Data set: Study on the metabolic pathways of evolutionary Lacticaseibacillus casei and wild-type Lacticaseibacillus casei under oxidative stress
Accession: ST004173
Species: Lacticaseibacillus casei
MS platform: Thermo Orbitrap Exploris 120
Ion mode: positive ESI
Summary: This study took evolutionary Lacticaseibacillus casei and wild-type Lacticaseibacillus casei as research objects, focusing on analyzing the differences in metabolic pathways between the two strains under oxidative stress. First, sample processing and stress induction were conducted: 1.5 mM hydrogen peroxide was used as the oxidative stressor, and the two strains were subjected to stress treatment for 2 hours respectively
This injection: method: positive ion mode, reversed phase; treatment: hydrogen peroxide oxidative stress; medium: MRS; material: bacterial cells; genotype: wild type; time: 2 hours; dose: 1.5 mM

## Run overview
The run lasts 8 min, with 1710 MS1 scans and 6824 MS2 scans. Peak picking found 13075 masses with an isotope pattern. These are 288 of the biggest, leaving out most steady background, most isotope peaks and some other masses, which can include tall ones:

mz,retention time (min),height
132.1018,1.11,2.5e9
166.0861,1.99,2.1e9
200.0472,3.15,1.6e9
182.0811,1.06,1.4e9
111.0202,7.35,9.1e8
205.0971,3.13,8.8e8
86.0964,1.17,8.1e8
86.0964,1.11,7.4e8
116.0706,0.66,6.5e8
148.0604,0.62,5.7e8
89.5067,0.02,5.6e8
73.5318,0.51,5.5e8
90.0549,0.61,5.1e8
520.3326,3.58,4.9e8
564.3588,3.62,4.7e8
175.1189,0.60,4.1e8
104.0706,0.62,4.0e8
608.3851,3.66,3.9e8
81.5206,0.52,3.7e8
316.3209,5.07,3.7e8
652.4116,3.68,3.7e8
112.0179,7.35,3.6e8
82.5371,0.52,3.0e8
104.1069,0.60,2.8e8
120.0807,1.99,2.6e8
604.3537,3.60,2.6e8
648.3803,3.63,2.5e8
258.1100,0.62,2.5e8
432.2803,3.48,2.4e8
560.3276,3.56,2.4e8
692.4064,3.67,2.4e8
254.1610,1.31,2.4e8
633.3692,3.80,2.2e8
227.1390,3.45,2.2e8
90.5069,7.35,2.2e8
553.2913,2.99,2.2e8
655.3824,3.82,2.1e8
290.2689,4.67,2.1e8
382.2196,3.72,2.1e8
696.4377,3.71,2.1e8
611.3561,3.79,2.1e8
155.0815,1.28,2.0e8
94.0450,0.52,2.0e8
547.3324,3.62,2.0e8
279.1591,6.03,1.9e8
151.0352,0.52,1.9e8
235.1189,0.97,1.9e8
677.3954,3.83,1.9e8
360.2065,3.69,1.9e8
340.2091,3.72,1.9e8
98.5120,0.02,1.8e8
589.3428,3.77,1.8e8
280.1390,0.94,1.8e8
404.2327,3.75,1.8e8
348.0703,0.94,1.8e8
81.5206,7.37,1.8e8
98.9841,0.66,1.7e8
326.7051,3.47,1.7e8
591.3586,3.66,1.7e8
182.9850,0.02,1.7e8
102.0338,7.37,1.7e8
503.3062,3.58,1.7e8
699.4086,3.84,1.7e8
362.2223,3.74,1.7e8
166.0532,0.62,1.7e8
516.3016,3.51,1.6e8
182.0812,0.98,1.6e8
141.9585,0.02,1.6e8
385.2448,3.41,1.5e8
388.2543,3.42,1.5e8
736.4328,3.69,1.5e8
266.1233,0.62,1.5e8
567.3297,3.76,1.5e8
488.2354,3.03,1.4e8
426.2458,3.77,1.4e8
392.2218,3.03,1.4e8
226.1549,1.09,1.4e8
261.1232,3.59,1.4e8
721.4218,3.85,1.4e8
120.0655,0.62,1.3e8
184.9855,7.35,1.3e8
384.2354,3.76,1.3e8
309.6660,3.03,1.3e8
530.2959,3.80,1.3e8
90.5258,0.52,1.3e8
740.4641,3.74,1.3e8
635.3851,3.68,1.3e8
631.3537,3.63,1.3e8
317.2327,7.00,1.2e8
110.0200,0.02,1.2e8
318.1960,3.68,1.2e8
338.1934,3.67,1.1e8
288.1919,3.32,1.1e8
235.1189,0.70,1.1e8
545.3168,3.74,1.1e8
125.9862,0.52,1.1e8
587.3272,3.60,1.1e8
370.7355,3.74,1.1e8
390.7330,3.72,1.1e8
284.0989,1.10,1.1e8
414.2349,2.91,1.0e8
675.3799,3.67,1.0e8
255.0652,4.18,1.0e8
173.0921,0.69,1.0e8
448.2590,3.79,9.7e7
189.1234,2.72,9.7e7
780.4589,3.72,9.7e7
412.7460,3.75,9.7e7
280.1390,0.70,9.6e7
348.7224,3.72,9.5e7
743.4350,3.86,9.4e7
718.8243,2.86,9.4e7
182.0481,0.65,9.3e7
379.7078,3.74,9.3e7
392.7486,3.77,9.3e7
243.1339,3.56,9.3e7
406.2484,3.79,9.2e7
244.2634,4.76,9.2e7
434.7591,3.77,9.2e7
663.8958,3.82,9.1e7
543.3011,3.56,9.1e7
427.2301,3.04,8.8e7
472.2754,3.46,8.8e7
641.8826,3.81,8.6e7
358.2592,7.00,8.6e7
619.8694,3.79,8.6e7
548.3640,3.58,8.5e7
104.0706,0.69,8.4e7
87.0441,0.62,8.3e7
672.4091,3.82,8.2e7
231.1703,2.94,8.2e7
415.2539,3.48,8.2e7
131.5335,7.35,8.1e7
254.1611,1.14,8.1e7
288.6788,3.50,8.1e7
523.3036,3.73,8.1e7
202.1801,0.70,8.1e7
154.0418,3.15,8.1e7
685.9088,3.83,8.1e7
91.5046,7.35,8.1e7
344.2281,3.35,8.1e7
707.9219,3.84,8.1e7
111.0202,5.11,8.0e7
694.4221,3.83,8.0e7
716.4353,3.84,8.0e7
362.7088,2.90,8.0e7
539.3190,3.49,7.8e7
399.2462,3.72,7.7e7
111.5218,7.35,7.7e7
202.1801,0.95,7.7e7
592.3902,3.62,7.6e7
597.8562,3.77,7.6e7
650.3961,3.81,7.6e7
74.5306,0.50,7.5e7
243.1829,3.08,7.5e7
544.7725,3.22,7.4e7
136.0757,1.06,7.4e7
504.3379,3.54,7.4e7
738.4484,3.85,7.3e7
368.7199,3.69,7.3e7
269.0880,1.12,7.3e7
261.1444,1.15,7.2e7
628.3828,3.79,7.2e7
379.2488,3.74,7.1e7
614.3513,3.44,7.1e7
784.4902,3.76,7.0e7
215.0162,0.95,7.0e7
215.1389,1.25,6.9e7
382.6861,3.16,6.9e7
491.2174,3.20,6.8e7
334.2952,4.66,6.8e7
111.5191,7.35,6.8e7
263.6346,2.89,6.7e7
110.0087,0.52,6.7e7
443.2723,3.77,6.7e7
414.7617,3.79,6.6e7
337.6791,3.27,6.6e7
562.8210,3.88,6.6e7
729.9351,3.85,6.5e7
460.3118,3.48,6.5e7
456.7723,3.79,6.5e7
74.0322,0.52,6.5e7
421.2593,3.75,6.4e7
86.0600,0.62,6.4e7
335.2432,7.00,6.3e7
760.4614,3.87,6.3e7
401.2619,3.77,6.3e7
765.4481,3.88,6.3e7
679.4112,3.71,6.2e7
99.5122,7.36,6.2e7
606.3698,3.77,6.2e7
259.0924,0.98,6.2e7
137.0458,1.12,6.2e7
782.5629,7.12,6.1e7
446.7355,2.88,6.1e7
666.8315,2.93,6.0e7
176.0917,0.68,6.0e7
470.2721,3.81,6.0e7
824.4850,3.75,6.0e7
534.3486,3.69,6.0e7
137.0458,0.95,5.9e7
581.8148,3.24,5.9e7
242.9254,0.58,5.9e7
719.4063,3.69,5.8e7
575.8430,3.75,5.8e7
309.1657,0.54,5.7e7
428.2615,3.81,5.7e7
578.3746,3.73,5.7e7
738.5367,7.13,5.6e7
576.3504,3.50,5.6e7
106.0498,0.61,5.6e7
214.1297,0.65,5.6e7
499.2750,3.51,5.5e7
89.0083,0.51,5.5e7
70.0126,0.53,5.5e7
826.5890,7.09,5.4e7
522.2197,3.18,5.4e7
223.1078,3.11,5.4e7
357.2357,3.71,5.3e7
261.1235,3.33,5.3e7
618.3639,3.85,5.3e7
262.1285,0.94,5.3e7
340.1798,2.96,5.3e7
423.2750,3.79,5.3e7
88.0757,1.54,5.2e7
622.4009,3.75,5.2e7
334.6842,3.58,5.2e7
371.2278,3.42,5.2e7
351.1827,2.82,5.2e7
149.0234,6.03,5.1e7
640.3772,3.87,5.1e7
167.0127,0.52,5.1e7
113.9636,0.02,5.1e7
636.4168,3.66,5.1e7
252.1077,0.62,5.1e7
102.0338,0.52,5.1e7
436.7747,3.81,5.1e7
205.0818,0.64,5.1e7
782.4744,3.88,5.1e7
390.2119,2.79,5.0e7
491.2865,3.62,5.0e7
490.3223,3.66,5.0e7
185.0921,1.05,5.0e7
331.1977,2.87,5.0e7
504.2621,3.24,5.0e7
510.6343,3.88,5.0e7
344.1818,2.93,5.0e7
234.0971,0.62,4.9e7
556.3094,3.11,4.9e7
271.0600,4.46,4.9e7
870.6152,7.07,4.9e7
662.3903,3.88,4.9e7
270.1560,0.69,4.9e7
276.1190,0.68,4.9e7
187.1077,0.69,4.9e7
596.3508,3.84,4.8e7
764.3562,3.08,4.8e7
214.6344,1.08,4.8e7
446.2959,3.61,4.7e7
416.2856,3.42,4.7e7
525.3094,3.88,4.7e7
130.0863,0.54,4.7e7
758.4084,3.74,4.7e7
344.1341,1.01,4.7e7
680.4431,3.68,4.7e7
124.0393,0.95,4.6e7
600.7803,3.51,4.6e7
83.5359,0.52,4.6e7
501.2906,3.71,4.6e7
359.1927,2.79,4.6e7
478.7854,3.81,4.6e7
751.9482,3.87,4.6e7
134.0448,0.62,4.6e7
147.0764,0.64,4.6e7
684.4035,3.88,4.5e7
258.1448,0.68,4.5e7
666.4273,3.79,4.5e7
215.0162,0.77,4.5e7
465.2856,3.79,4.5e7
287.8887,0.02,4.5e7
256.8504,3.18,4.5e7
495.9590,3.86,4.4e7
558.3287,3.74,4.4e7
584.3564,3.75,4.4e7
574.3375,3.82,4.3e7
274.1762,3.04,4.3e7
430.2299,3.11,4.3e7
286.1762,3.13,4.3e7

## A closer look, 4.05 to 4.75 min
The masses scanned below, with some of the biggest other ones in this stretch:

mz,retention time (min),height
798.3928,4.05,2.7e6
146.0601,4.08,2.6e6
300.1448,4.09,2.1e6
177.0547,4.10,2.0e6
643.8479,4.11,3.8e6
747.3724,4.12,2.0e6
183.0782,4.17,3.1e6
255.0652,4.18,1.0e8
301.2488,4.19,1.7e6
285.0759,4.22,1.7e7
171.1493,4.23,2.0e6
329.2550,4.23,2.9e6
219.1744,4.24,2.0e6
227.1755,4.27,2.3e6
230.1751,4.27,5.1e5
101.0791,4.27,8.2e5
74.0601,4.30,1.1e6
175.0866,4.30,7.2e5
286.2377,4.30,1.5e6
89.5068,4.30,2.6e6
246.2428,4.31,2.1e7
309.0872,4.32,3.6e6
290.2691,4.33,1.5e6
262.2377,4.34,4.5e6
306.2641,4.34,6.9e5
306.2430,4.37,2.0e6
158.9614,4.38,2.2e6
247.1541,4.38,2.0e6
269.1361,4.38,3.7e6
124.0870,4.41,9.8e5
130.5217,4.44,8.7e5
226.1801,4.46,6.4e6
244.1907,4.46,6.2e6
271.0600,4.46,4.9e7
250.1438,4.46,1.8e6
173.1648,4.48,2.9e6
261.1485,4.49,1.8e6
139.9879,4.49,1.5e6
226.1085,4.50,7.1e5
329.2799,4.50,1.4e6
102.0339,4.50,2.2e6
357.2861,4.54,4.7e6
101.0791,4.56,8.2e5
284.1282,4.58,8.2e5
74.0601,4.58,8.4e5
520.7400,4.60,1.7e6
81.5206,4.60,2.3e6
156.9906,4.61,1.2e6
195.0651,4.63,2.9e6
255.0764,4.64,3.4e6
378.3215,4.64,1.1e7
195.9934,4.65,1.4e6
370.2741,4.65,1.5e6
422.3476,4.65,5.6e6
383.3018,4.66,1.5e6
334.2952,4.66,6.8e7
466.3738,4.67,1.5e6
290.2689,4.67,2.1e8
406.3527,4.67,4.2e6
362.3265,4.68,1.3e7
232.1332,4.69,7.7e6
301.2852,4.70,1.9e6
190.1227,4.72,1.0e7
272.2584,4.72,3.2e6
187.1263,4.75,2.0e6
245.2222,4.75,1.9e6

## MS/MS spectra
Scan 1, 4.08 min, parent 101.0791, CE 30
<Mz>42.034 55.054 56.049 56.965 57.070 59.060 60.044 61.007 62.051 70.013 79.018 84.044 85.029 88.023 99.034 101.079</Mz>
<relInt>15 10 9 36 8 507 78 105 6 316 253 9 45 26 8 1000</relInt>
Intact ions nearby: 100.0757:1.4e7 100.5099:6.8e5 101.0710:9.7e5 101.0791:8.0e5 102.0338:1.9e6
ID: No annotation. The spectrum may be mixed.

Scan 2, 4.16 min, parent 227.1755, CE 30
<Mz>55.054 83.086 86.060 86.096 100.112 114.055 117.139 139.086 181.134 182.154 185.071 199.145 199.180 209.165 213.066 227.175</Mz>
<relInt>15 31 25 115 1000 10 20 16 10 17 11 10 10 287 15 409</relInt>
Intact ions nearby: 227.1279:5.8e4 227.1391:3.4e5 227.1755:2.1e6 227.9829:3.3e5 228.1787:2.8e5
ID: [M+H]+ of C12H22N2O2; best candidate, uncertain: 1,8-diazacyclotetradecane-2,7-dione, O=C1CCCCC(=O)NCCCCCCN1.
Candidates for C12H22N2O2 [M+H]+, with the chance of each:
0.52 1,8-diazacyclotetradecane-2,7-dione, O=C1CCCCC(=O)NCCCCCCN1
0.48 something else
Annotated peaks:
86.096: C5H12N+ loss of C7H11NO2
100.112: C6H14N+ loss of C6H9NO2
209.165: C12H21N2O+ loss of H2O
227.175: C12H23N2O2+ (precursor)

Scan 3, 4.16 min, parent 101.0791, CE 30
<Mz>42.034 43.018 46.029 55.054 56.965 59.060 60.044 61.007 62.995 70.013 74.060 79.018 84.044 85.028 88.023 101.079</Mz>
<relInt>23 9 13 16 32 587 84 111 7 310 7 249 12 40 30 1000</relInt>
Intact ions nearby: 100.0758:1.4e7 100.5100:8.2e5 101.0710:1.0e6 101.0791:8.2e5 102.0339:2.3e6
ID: Unassigned. The spectrum may be mixed.

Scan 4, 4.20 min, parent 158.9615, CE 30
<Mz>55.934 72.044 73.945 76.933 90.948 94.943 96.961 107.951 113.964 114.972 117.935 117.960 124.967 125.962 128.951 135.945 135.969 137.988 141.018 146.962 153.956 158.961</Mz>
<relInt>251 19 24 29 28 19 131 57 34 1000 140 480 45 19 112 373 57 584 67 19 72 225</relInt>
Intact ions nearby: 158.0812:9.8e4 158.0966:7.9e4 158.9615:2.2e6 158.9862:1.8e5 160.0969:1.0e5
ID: Likely salt cluster ion.

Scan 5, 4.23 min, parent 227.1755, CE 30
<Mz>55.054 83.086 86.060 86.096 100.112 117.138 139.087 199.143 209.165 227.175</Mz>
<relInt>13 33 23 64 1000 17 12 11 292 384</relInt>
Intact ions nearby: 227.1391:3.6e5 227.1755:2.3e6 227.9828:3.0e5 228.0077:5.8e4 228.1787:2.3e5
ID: [M+H]+ of C12H22N2O2; best candidate, uncertain: 1,8-diazacyclotetradecane-2,7-dione, O=C1CCCCC(=O)NCCCCCCN1.
Candidates for C12H22N2O2 [M+H]+, with the chance of each:
0.53 1,8-diazacyclotetradecane-2,7-dione, O=C1CCCCC(=O)NCCCCCCN1
0.47 something else
Annotated peaks:
86.096: C5H12N+ loss of C7H11NO2
100.112: C6H14N+ loss of C6H9NO2
209.165: C12H21N2O+ loss of H2O
227.175: C12H23N2O2+ (precursor)

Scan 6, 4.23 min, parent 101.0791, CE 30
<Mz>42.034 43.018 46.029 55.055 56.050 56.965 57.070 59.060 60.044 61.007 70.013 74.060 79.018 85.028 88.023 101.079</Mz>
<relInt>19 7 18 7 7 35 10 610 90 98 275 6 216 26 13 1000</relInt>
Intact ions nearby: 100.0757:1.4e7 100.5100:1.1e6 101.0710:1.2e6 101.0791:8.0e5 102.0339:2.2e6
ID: Unassigned. The spectrum may be mixed.

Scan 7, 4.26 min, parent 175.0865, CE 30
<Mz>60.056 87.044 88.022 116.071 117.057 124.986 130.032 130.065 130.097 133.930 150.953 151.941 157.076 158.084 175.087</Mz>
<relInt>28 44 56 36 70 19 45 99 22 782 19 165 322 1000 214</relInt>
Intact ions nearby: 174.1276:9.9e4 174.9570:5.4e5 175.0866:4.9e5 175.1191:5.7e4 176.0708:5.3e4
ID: Likely formula C10H10N2O ([M+H]+, ion C10H11N2O+). The spectrum may be mixed.
Candidates for C10H10N2O [M+H]+, with the chance of each:
0.06 (NE)-N-[2-(1H-indol-3-yl)ethylidene]hydroxylamine, ON=CCc1c[nH]c2ccccc12
0.04 2,4-dimethyl-3-oxidoquinazolin-3-ium, Cc1nc2ccccc2c(C)[n+]1[O-]
0.03 Cc1cc(N)c2ccccc2[n+]1[O-] (in silico)
0.03 2,4-dimethyl-1-oxidoquinazolin-1-ium, Cc1nc(C)[n+]([O-])c2ccccc12
0.84 something else
Annotated peaks:
130.065: C9H8N+ loss of CH3NO
157.076: C10H9N2+ loss of H2O
158.084: C10H10N2+•
175.087: C10H11N2O+ (precursor)

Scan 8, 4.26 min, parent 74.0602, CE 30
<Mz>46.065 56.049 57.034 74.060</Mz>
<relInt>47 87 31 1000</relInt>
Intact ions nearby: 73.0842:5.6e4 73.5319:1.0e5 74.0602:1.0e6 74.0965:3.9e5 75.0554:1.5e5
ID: Likely formula C3H7NO ([M+H]+, ion C3H8NO+).
Candidates for C3H7NO [M+H]+, with the chance of each:
0.24 Aminoacetone, CC(=O)CN
0.09 Propanamide, CCC(N)=O
0.03 2-aminoprop-2-en-1-ol, C=C(N)CO
0.64 something else
Annotated peaks:
46.065: C2H8N+ loss of CO
56.049: C3H6N+ loss of H2O
57.034: C3H5O+ loss of NH3
74.060: C3H8NO+ (precursor)

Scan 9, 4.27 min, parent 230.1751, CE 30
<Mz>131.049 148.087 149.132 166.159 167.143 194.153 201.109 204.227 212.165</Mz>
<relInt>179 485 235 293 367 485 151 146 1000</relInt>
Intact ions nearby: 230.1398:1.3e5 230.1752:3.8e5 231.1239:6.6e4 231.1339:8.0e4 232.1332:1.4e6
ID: Likely formula C12H23NO3 ([M+H]+, ion C12H24NO3+).
Annotated peaks:
149.132: C11H17+
166.159: C11H20N+ loss of CH2O2 + H2O
167.143: C11H19O+ loss of CH5NO2
194.153: C12H20NO+ loss of 2 H2O
212.165: C12H22NO2+ loss of H2O

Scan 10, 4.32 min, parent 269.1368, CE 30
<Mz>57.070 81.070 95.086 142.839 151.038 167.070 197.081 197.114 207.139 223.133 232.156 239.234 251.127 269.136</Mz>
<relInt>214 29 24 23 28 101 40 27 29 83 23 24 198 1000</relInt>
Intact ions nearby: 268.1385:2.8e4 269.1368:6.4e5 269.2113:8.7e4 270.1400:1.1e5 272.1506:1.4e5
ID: Formula candidates: C13H18N4NaO+, score 0.14. Neutral losses: H2O to 251.127. Fragments with one fitting formula: 95.086 C7H11+, 81.070 C6H9+, 57.070 C4H9+.

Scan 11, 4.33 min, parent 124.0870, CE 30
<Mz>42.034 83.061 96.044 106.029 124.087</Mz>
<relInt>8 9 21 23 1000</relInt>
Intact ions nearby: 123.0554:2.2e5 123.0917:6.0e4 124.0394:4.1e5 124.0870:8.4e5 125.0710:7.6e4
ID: Tentative composition C6H10N3+. This scan alone may not settle the call.

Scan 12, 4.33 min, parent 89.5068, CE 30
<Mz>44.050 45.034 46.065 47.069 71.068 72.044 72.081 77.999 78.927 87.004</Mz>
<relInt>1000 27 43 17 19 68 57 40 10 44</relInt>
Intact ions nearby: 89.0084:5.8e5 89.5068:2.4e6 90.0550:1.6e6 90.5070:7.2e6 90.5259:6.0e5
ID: Unknown. The spectrum may be mixed.

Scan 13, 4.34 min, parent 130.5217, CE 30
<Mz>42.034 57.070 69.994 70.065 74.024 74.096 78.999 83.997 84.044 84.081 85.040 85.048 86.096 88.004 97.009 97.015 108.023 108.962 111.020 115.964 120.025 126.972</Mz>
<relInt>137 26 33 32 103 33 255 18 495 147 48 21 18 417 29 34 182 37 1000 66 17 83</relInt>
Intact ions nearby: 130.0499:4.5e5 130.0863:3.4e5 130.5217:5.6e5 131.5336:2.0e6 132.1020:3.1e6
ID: Unknown. The spectrum may be mixed.

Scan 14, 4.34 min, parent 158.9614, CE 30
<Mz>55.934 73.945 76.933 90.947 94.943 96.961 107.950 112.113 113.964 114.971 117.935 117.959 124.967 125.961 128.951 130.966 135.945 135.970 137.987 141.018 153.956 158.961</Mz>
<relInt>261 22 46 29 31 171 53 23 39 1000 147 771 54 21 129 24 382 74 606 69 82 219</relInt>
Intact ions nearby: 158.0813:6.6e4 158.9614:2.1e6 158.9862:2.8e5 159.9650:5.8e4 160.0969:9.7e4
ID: Likely salt cluster ion.

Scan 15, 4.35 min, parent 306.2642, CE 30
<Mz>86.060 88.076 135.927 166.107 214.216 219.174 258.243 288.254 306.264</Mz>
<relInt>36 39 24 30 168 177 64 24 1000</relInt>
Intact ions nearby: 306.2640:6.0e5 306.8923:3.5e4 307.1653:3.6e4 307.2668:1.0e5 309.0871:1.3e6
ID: The ion is C16H36NO4+.
Candidates, with the chance of each:
0.09 CCCCCCCCCC[N+](CO)(CCO)CC(O)CO as [M]+ (in silico)
0.08 CCCCCCCCCC[N+](CCO)(CCO)CC(O)O as [M]+ (in silico)
0.03 3-[decyl(2,3-dihydroxypropyl)amino]propane-1,2-diol, CCCCCCCCCCN(CC(O)CO)CC(O)CO as [M+H]+
0.80 something else
Annotated peaks:
86.060: C4H8NO+
88.076: C4H10NO+
166.107: C6H16NO4+ loss of C10H20
214.216: C13H28NO+ loss of C3H8O3
258.243: C15H32NO2+ loss of CH4O2
288.254: C16H34NO3+ loss of H2O
306.264: C16H36NO4+ (precursor)

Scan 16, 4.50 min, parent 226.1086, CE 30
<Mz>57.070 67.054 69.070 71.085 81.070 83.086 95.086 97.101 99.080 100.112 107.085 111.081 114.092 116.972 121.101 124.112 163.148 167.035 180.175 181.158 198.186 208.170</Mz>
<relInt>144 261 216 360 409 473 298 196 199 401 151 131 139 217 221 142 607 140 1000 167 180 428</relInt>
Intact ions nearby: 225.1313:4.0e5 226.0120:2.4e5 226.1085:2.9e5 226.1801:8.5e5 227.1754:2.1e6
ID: Fragments with one fitting formula: 124.112 C8H14N+, 121.101 C9H13+, 114.092 C6H12NO+, 111.081 C7H11O+, 107.085 C8H11+, 100.112 C6H14N+, 99.080 C6H11O+, 97.101 C7H13+, 95.086 C7H11+, 83.086 C6H11+, 81.070 C6H9+, 71.085 C5H11+, 69.070 C5H9+, 67.054 C5H7+, 57.070 C4H9+. The spectrum may be mixed.

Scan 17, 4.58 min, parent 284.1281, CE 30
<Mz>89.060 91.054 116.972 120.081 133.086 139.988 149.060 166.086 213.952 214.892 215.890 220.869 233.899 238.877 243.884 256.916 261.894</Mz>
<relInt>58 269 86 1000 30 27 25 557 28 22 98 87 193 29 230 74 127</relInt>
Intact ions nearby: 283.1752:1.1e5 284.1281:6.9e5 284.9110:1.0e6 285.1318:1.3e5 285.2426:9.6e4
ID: [M+H]+ of C17H17NO3; best candidate, uncertain: O=C(Cc1ccccc1)NC(Cc1ccccc1)C(=O)O. The spectrum may be mixed.
Candidates for C17H17NO3 [M+H]+, with the chance of each:
0.67 O=C(Cc1ccccc1)NC(Cc1ccccc1)C(=O)O
0.33 something else
Annotated peaks:
91.054: C7H7+ loss of C10H11NO3
120.081: C8H10N+ loss of C9H8O3
166.086: C9H12NO2+ loss of C8H6O

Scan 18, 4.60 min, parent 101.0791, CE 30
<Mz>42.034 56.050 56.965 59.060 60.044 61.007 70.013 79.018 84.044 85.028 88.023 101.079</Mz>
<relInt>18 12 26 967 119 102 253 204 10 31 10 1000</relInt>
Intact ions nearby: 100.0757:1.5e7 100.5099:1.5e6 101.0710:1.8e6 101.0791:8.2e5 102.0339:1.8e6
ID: No annotation. The spectrum may be mixed.

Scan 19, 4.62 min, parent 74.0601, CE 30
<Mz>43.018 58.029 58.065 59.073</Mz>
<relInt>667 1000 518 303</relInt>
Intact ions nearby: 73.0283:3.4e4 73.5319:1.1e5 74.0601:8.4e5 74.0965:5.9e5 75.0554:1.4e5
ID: The ion is C3H8NO+. May be an in-source fragment.
Annotated peaks:
43.018: C2H3O+ loss of CH5N
58.029: C2H4NO+ loss of CH4

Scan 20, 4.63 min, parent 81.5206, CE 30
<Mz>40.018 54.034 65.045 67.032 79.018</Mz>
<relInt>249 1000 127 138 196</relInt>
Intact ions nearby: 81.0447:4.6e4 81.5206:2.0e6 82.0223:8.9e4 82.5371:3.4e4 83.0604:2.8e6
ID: Unassigned.

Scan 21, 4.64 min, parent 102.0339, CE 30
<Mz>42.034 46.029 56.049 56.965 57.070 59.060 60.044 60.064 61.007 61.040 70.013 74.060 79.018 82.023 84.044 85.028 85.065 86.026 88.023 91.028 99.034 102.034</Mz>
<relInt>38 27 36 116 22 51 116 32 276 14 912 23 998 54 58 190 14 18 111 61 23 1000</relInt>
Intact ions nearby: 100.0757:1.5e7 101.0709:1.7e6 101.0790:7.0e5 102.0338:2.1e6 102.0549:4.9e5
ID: Not annotated.

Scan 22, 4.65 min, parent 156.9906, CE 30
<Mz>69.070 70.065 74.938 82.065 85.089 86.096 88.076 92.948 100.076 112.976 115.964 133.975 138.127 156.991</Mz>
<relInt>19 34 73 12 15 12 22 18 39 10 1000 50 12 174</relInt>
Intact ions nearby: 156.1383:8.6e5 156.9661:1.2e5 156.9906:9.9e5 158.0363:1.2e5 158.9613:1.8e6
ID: Likely inorganic or metal-containing ion.

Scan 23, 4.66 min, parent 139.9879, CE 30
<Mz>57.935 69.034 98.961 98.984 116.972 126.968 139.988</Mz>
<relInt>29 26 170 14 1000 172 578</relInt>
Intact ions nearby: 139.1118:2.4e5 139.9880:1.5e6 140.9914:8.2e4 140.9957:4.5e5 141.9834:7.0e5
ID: Likely inorganic or metal-containing ion.

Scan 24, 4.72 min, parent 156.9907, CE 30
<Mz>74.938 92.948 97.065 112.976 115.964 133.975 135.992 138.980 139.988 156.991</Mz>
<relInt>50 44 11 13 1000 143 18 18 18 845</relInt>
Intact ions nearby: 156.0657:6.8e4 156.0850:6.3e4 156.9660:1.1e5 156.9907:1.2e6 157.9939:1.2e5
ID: Likely inorganic or metal-containing ion.

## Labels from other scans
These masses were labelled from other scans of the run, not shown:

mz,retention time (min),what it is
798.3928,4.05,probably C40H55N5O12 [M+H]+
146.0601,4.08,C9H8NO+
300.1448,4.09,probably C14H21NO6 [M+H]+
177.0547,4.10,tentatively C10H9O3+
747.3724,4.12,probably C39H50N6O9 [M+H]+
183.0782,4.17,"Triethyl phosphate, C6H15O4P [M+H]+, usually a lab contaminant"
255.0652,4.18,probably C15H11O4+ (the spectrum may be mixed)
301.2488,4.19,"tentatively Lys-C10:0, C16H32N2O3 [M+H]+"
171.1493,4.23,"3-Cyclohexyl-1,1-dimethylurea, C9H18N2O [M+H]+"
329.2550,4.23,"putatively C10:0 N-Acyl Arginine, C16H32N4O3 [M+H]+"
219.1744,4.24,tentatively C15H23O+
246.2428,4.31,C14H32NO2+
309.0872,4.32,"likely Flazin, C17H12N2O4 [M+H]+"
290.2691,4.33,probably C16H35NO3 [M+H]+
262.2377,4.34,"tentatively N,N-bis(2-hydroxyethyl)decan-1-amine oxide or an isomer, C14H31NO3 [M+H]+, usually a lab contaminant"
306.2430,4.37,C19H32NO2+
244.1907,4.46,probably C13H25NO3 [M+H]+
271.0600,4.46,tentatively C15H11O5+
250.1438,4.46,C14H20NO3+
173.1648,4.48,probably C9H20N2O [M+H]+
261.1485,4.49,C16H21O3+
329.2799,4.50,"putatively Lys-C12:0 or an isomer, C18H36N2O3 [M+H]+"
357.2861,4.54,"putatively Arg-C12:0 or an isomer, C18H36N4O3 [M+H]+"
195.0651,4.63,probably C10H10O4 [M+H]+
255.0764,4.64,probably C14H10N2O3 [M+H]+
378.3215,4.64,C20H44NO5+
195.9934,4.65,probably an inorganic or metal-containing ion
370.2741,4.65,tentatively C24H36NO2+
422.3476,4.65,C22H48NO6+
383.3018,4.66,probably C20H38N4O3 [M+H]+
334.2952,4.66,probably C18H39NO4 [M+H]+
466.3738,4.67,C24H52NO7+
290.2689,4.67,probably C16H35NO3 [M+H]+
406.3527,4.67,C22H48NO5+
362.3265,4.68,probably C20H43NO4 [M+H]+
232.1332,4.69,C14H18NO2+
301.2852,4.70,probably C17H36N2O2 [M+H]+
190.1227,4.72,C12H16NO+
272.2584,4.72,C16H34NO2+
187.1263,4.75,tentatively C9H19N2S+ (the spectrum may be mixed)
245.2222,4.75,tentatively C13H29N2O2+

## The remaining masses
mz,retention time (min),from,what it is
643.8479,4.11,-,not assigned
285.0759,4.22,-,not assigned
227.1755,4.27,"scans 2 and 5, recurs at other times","tentatively 1,8-diazacyclotetradecane-2,7-dione, C12H22N2O2 [M+H]+, usually a lab contaminant (perhaps background, or a peak's tail)"
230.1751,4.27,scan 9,probably C12H23NO3 [M+H]+
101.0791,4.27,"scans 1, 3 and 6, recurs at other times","not assigned (perhaps background, or a peak's tail)"
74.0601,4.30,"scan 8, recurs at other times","probably C3H7NO [M+H]+ (perhaps background, or a peak's tail)"
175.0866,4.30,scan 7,probably C10H10N2O [M+H]+ (the spectrum may be mixed)
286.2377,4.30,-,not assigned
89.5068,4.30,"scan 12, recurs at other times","not assigned (perhaps background, or a peak's tail)"
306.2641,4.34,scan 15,C16H36NO4+
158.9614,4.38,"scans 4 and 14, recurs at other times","probably a salt cluster ion (perhaps background, or a peak's tail)"
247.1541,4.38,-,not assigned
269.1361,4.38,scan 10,not assigned
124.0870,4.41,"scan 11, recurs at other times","tentatively C6H10N3+ (perhaps background, or a peak's tail)"
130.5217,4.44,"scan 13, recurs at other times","not assigned (perhaps background, or a peak's tail)"
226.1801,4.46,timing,probably [M+H-H2O]+ of the molecule that gives 244.1907 (C13H25NO3)
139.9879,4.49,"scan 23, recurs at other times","probably an inorganic or metal-containing ion (perhaps background, or a peak's tail)"
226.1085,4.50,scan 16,not assigned
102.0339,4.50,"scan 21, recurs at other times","not assigned (perhaps background, or a peak's tail)"
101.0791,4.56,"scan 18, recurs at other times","not assigned (perhaps background, or a peak's tail)"
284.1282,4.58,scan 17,"tentatively O=C(Cc1ccccc1)NC(Cc1ccccc1)C(=O)O, C17H17NO3 [M+H]+ (the spectrum may be mixed)"
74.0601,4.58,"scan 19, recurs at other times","C3H8NO+ (perhaps background, or a peak's tail)"
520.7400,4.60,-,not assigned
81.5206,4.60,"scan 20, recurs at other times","not assigned (perhaps background, or a peak's tail)"
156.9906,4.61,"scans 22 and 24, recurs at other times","probably an inorganic or metal-containing ion (perhaps background, or a peak's tail)"

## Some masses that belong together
- At 4.46 min, 2 masses probably come from one molecule, C13H25NO3: 244.1907 [M+H]+ and 226.1801 [M+H-H2O]+.